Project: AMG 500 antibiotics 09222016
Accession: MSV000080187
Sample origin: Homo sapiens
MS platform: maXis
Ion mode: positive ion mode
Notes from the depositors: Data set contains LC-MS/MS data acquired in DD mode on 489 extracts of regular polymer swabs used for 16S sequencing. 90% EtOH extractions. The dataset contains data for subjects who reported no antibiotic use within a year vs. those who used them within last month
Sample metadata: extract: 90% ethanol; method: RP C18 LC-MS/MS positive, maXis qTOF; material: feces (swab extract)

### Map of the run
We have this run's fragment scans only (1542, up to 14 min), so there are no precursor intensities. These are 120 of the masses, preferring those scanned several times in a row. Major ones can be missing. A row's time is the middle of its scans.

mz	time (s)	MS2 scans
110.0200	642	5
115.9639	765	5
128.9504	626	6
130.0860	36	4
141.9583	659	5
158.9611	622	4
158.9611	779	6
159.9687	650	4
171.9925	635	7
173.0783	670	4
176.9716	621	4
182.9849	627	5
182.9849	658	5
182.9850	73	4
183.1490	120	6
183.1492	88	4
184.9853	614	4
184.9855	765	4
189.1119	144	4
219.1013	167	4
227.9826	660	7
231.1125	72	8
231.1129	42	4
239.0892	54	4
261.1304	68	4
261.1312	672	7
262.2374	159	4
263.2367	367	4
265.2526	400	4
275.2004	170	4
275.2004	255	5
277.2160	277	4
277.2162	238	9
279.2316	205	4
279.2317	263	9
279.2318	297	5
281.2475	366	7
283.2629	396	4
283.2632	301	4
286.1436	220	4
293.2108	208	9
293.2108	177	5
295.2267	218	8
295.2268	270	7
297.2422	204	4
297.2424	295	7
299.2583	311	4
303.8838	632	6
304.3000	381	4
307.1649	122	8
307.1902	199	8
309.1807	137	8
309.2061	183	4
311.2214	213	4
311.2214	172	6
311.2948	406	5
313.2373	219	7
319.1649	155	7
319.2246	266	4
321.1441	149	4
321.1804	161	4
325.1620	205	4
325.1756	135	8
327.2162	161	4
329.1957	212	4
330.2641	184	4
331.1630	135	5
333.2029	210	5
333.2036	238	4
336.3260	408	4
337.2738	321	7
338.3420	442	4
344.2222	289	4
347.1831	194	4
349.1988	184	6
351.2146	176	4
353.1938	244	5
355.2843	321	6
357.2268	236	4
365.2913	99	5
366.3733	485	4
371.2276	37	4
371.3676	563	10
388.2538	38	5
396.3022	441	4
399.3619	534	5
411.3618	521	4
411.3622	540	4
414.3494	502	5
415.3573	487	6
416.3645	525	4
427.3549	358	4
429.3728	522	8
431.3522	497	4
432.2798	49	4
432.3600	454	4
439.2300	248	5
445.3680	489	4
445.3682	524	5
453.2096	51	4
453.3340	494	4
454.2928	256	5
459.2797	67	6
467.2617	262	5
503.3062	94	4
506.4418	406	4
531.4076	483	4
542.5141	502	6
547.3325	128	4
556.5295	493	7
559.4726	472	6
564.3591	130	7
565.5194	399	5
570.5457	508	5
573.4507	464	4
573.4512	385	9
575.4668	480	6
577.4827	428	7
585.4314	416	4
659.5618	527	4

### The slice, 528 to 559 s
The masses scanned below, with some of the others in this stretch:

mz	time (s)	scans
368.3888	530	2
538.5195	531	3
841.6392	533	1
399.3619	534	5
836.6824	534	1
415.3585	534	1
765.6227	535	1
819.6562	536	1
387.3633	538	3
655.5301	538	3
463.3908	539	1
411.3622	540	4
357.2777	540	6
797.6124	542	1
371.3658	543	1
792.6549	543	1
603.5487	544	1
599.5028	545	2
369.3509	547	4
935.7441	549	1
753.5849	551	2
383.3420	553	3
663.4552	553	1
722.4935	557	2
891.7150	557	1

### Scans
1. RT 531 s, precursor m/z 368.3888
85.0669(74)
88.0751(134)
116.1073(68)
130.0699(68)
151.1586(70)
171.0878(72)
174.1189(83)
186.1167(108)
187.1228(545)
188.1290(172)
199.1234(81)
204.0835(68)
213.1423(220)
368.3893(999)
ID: Ion formula probably C24H50NO+. This spectrum alone may not be enough to confirm it.

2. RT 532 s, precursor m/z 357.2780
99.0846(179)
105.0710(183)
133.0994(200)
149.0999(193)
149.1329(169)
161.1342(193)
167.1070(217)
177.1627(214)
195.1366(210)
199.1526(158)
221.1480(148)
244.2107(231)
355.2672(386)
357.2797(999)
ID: Ion formula C24H37O2+; adduct and structure open. A better scan would help confirm this.

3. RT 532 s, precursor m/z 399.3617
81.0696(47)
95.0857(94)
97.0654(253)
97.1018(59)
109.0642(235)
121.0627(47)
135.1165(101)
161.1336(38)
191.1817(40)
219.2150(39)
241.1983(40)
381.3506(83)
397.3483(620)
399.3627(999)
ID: Ion C28H47O+, likely [M+H]+ of C28H46O; structure open. Confidence 0.74.
Ranked candidates for C28H46O [M+H]+:
CCC(C)CCCC(C)C1CCC2C3CCC4=CC(=O)CCC4(C)C3CCC12C: 0.14
campesta-7,22E-dien-3beta-ol, CC(C)C(C)C=CC(C)C1CCC2C3=CCC4CC(O)CCC4(C)C3CCC21C: 0.09
24-Methylenecholesterol, C=C(CCC(C)C1CCC2C3CC=C4CC(O)CCC4(C)C3CCC12C)C(C)C: 0.06
campest-4-en-3-one, CC(C)C(C)CCC(C)C1CCC2C3CCC4=CC(=O)CCC4(C)C3CCC12C: 0.05
CC(C)CCCC(C)C1CCC2C3C(C)CC4=CC(=O)CCC4(C)C3CCC12C: 0.04
not listed: 0.62
Peak formulas, by exact mass:
81.0696: C6H9+
95.0857: C7H11+
97.0654: C6H9O+
97.1018: C7H13+
109.0642: C7H9O+
135.1165: C10H15+
381.3506: C28H45+ (H2O lost)
399.3627: C28H47O+ precursor

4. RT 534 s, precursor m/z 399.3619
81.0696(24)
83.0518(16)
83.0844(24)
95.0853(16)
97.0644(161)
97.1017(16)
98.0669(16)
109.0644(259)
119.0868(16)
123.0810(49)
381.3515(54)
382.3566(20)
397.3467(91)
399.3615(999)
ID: Tentatively campest-4-en-3-one, CC(C)C(C)CCC(C)C1CCC2C3CCC4=CC(=O)CCC4(C)C3CCC12C (C28H46O, [M+H]+). Confidence 0.66.
Ranked candidates for C28H46O [M+H]+:
campest-4-en-3-one, CC(C)C(C)CCC(C)C1CCC2C3CCC4=CC(=O)CCC4(C)C3CCC12C: 0.66
CCC(C)CCCC(C)C1CCC2C3CCC4=CC(=O)CCC4(C)C3CCC12C: 0.03
not listed: 0.31
Peak formulas, by exact mass:
81.0696: C6H9+
83.0844: C6H11+
95.0853: C7H11+
97.0644: C6H9O+
97.1017: C7H13+
109.0644: C7H9O+
123.0810: C8H11O+
381.3515: C28H45+ (H2O lost)
399.3615: C28H47O+ precursor

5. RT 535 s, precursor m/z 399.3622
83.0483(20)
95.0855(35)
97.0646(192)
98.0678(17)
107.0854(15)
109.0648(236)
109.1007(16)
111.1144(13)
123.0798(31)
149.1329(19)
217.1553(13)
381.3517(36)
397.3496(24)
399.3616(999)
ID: Tentatively campest-4-en-3-one, CC(C)C(C)CCC(C)C1CCC2C3CCC4=CC(=O)CCC4(C)C3CCC12C (C28H46O, [M+H]+). Confidence 0.67.
Ranked candidates for C28H46O [M+H]+:
campest-4-en-3-one, CC(C)C(C)CCC(C)C1CCC2C3CCC4=CC(=O)CCC4(C)C3CCC12C: 0.67
CCC(C)CCCC(C)C1CCC2C3CCC4=CC(=O)CCC4(C)C3CCC12C: 0.03
not listed: 0.30
Peak formulas, by exact mass:
83.0483: C5H7O+
95.0855: C7H11+
97.0646: C6H9O+
107.0854: C8H11+
109.0648: C7H9O+
109.1007: C8H13+
123.0798: C8H11O+
149.1329: C11H17+
381.3517: C28H45+ (H2O lost)
399.3616: C28H47O+ precursor

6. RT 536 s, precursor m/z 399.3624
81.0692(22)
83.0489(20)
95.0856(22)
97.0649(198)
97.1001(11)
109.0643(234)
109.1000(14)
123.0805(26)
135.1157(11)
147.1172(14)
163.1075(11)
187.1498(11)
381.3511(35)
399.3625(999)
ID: Tentatively campest-4-en-3-one, CC(C)C(C)CCC(C)C1CCC2C3CCC4=CC(=O)CCC4(C)C3CCC12C (C28H46O, [M+H]+). Confidence 0.69.
Ranked candidates for C28H46O [M+H]+:
campest-4-en-3-one, CC(C)C(C)CCC(C)C1CCC2C3CCC4=CC(=O)CCC4(C)C3CCC12C: 0.69
CCC(C)CCCC(C)C1CCC2C3CCC4=CC(=O)CCC4(C)C3CCC12C: 0.03
not listed: 0.28
Peak formulas, by exact mass:
81.0692: C6H9+
83.0489: C5H7O+
95.0856: C7H11+
97.0649: C6H9O+
97.1001: C7H13+
109.0643: C7H9O+
109.1000: C8H13+
123.0805: C8H11O+
135.1157: C10H15+
147.1172: C11H15+
381.3511: C28H45+ (H2O lost)
399.3625: C28H47O+ precursor

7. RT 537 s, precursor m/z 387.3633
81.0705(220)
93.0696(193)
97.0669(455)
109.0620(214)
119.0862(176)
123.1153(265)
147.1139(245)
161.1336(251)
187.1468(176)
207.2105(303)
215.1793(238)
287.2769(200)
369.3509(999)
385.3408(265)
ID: Ion formula probably C27H47O+. Confidence 0.89.
Ranked candidates for C27H46O [M+H]+:
5alpha-cholest-7-en-3beta-ol, CC(C)CCCC(C)C1CCC2C3=CCC4CC(O)CCC4(C)C3CCC21C: 0.26
CC(C)CCCC(C)C1CCC2C3C(CCC12C)C1(C)CCCC(O)C12CC32: 0.06
zymostenol, CC(C)CCCC(C)C1CCC2C3=C(CCC21C)C1(C)CCC(O)CC1CC3: 0.06
CC(C)CCCC(C)C1CCC2C3=CCC4CCCC(O)C4(C)C3CCC21C: 0.03
not listed: 0.59
Peak formulas, by exact mass:
81.0705: C6H9+
93.0696: C7H9+
119.0862: C9H11+
187.1468: C14H19+
207.2105: C15H27+ (C12H20O lost)
215.1793: C16H23+ (C11H24O lost)
369.3509: C27H45+ (H2O lost)

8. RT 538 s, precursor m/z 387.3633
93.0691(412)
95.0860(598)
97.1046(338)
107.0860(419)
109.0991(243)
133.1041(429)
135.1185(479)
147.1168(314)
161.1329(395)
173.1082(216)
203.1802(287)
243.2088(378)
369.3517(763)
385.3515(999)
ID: Ion formula probably C27H47O+.

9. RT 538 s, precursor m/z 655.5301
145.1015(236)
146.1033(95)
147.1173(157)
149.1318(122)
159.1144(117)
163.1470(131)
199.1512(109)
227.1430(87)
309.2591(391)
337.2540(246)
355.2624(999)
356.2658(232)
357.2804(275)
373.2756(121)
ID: Ion C42H71O5+, likely [M+H]+ of C42H70O5; structure open. Confidence 0.79. Likely class: Steroids and steroid derivatives. A better scan would help confirm this.
Ranked candidates for C42H70O5 [M+H]+:
12-keto lithocholic acid-oleic acid, CCCCCCCCC=CCCCCCCCC(=O)OC1CCC2(C)C(CCC3C2CC(=O)C2(C)C(C(C)CCC(=O)O)CCC32)C1 (in silico): 0.11
not listed: 0.89
Peak formulas, by exact mass:
145.1015: C11H13+
147.1173: C11H15+
149.1318: C11H17+
163.1470: C12H19+
227.1430: C16H19O+
355.2624: C24H35O2+

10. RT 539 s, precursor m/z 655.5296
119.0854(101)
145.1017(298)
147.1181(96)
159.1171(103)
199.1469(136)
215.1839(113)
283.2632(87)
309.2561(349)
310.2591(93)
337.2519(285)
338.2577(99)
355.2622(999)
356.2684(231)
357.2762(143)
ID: Ion C42H71O5+, likely [M+H]+ of C42H70O5; structure open. Confidence 0.94.
Ranked candidates for C42H70O5 [M+H]+:
12-keto lithocholic acid-oleic acid, CCCCCCCCC=CCCCCCCCC(=O)OC1CCC2(C)C(CCC3C2CC(=O)C2(C)C(C(C)CCC(=O)O)CCC32)C1 (in silico): 0.19
not listed: 0.81
Peak formulas, by exact mass:
119.0854: C9H11+
145.1017: C11H13+
159.1171: C12H15+
199.1469: C15H19+
283.2632: C18H35O2+
309.2561: C23H33+
337.2519: C24H33O+
355.2622: C24H35O2+

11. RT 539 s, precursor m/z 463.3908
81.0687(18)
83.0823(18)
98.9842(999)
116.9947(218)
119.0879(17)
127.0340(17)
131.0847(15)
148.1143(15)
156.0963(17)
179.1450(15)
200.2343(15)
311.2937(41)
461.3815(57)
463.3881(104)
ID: Ion formula probably C26H56O4P+. A better scan would help confirm this. Confidence 0.75.
Peak formulas, by exact mass:
98.9842: H4O4P+
463.3881: C26H56O4P+ precursor

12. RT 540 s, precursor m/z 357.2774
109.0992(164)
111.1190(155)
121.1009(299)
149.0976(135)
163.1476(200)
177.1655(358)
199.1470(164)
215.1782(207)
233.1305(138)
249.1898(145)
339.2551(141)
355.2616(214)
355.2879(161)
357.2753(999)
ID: Small ions: 163.1476 C12H19+, 121.1009 C9H13+. No formula scored well. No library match.

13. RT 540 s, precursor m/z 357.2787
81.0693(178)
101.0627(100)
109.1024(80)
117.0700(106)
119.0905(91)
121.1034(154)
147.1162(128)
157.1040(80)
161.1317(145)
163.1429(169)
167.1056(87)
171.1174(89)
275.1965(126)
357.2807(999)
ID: Small ions: 161.1317 C12H17+, 147.1162 C11H15+, 117.0700 C9H9+, 81.0693 C6H9+. No formula scored well. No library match.

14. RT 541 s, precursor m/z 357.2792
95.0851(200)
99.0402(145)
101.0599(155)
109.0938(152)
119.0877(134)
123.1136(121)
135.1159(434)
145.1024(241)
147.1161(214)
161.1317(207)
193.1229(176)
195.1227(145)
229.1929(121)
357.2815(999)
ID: Small ions: 161.1317 C12H17+, 147.1161 C11H15+, 135.1159 C10H15+, 101.0599 C5H9O2+, 95.0851 C7H11+. No formula scored well. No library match.

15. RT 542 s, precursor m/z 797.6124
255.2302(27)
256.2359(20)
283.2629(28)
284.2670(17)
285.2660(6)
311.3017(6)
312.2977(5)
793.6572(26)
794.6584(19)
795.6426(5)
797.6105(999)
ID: Ion formula probably C44H86NaO10+. Another ion of the same compound would help confirm this.

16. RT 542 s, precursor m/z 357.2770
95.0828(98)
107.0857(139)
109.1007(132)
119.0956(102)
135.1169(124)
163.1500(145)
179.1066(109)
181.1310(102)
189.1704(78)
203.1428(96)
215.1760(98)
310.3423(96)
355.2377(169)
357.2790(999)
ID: Ion formula C24H37O2+; adduct and structure open. A better scan would help confirm this.

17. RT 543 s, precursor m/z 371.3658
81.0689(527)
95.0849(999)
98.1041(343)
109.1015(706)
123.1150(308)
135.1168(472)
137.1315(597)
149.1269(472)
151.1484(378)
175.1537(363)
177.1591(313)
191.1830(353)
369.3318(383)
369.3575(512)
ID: Small ions: 151.1484 C11H19+, 137.1315 C10H17+, 135.1168 C10H15+, 109.1015 C8H13+, 95.0849 C7H11+. Tentative formulas, best first: C27H47+ 0.22. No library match.

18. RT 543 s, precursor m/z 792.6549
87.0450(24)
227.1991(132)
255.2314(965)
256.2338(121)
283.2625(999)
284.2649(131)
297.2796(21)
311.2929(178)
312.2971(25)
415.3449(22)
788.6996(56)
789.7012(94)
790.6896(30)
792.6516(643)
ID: Ion C44H90NO10+, likely [M+NH4]+ of C44H86O10; structure open. Confidence 0.86. Likely class: Glycerolipids.
Ranked candidates for C44H86O10 [M+NH4]+:
CCCCCCCCCCCCCCCCCC(=O)OCCOCCOCCOCCOCCOCCOCCOC(=O)CCCCCCCCCCC: 0.57
not listed: 0.43
Peak formulas, by exact mass:
227.1991: C14H27O2+
255.2314: C16H31O2+
283.2625: C18H35O2+
311.2929: C20H39O2+
792.6516: C44H90NO10+ precursor

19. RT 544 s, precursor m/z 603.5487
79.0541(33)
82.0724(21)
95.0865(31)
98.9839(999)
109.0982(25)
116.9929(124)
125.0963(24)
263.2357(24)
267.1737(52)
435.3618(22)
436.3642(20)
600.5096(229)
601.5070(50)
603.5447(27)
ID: Ion C36H76O4P+, likely [M+H]+ of C36H75O4P; structure open. Confidence 0.83. Likely class: Organic phosphoric acids and derivatives. A better scan would help confirm this.
Ranked candidates for C36H75O4P [M+H]+:
tris(2-butyloctyl) phosphate, CCCCCCC(CCCC)COP(=O)(OCC(CCCC)CCCCCC)OCC(CCCC)CCCCCC: 0.05
tridodecyl phosphate, CCCCCCCCCCCCOP(=O)(OCCCCCCCCCCCC)OCCCCCCCCCCCC: 0.04
tris(10-methylundecyl) phosphate, CC(C)CCCCCCCCCOP(=O)(OCCCCCCCCCC(C)C)OCCCCCCCCCC(C)C: 0.03
not listed: 0.88
Peak formulas, by exact mass:
98.9839: H4O4P+
603.5447: C36H76O4P+ precursor

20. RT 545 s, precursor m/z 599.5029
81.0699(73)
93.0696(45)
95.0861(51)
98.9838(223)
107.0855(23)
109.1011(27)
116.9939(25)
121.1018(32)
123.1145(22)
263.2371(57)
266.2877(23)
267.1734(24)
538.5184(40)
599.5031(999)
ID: Ion formula probably C39H67O4+.

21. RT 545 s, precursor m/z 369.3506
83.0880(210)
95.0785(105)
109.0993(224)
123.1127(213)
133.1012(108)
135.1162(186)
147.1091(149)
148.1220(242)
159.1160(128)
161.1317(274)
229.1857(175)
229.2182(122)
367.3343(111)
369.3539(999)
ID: Small ions: 161.1317 C12H17+, 159.1160 C12H15+, 135.1162 C10H15+, 133.1012 C10H13+. No formula scored well. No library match.

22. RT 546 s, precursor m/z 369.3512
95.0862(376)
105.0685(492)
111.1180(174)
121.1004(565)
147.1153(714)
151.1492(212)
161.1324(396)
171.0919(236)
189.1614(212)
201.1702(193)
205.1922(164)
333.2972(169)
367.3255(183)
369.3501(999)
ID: Ion formula C27H45+; adduct and structure open.

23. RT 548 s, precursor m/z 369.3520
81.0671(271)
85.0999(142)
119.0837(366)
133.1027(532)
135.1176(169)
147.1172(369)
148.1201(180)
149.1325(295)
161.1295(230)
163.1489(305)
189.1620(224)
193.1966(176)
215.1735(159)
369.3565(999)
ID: Small ions: 149.1325 C11H17+, 147.1172 C11H15+. No formula scored well. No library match.

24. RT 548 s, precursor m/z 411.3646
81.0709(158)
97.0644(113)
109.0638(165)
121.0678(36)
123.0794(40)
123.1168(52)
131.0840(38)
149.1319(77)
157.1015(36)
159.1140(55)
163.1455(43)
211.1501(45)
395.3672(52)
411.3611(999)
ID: Small ions: 157.1015 C12H13+, 149.1319 C11H17+, 123.1168 C9H15+. No formula scored well. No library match.

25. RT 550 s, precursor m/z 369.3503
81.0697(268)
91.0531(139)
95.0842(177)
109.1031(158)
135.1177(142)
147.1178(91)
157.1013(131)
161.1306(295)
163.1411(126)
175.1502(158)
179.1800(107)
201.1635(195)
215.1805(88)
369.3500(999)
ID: Ion formula probably C27H45+.

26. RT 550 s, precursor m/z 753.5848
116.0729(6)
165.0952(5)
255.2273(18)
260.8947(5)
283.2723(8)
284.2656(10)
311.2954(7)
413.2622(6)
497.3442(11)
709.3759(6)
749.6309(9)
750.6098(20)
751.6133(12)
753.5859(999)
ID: Ion formula probably C44H81O9+. A better scan would help confirm this.

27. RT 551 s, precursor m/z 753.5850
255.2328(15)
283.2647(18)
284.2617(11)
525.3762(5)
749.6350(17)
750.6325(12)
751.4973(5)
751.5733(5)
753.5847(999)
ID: Ion formula probably C44H81O9+. A better scan would help confirm this.

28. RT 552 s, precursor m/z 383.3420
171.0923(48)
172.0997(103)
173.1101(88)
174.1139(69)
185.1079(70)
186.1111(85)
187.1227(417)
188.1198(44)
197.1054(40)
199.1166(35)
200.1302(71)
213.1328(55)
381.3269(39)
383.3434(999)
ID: Ion formula probably C26H43N2+. A better scan would help confirm this. Confidence 0.89.
Peak formulas, by exact mass:
172.0997: C11H12N2+•
174.1139: C11H14N2+•
187.1227: C12H15N2+ (C14H28 lost)
200.1302: C13H16N2+•
383.3434: C26H43N2+ precursor

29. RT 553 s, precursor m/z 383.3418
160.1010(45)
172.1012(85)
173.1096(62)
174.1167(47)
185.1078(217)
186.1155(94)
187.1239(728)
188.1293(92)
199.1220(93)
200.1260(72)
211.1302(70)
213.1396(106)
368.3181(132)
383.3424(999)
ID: Ion formula probably C26H43N2+.

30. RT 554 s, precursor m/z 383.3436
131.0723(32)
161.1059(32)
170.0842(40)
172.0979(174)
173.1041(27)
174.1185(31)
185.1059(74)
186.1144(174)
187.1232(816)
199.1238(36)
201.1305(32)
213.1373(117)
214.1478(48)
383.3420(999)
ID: Ion formula probably C26H43N2+. A better scan would help confirm this. Confidence 0.83.
Peak formulas, by exact mass:
185.1059: C12H13N2+ (C14H30 lost)
186.1144: C12H14N2+•
187.1232: C12H15N2+ (C14H28 lost)
213.1373: C14H17N2+ (C12H26 lost)
383.3420: C26H43N2+ precursor

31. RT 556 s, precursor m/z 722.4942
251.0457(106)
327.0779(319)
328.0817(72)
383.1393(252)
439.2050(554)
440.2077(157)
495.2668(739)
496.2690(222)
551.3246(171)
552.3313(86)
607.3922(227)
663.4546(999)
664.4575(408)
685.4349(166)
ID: Ion formula probably C44H69NO5P+. Confidence 0.58.
Peak formulas, by exact mass:
251.0457: C12H12O4P+
327.0779: C18H16O4P+
383.1393: C22H24O4P+
495.2668: C30H40O4P+
551.3246: C34H48O4P+ (C10H21NO lost)
663.4546: C42H64O4P+ (C2H5NO lost)

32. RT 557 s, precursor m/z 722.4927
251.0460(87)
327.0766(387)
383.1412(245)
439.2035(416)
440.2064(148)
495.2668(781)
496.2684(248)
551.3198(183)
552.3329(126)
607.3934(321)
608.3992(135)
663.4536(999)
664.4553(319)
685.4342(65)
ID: Ion formula probably C44H69NO5P+. Confidence 0.58.
Peak formulas, by exact mass:
251.0460: C12H12O4P+
327.0766: C18H16O4P+
439.2035: C26H32O4P+
495.2668: C30H40O4P+
552.3329: C34H49O4P+•
663.4536: C42H64O4P+ (C2H5NO lost)

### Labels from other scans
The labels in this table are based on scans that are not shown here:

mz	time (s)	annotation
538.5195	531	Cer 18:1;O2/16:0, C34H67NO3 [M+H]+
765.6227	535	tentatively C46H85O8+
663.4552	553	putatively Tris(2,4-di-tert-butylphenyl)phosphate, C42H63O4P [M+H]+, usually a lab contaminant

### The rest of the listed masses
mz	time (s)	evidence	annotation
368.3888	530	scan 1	tentatively C24H50NO+
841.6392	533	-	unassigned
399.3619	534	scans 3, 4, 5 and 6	tentatively campest-4-en-3-one, C28H46O [M+H]+
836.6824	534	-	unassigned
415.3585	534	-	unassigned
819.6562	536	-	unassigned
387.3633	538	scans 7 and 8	tentatively C27H47O+
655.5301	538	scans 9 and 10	probably C42H70O5 [M+H]+
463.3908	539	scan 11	tentatively C26H56O4P+
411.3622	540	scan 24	unassigned
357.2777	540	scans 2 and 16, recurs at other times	probably C24H37O2+ (perhaps background, or a peak's tail)
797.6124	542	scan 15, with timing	probably [M+Na]+ of the molecule that gives 792.6549 (C44H86O10)
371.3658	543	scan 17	unassigned
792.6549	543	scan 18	probably C44H86O10 [M+NH4]+
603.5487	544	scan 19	probably C36H75O4P [M+H]+
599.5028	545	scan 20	tentatively C39H67O4+
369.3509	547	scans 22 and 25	probably C27H45+
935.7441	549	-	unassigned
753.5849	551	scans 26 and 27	tentatively C44H81O9+
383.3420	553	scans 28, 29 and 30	tentatively C26H43N2+
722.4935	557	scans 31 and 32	tentatively C44H69NO5P+
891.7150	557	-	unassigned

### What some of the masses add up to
- At 543 s, 2 masses probably come from one molecule, C44H86O10: 792.6549 [M+NH4]+ and 797.6124 [M+Na]+.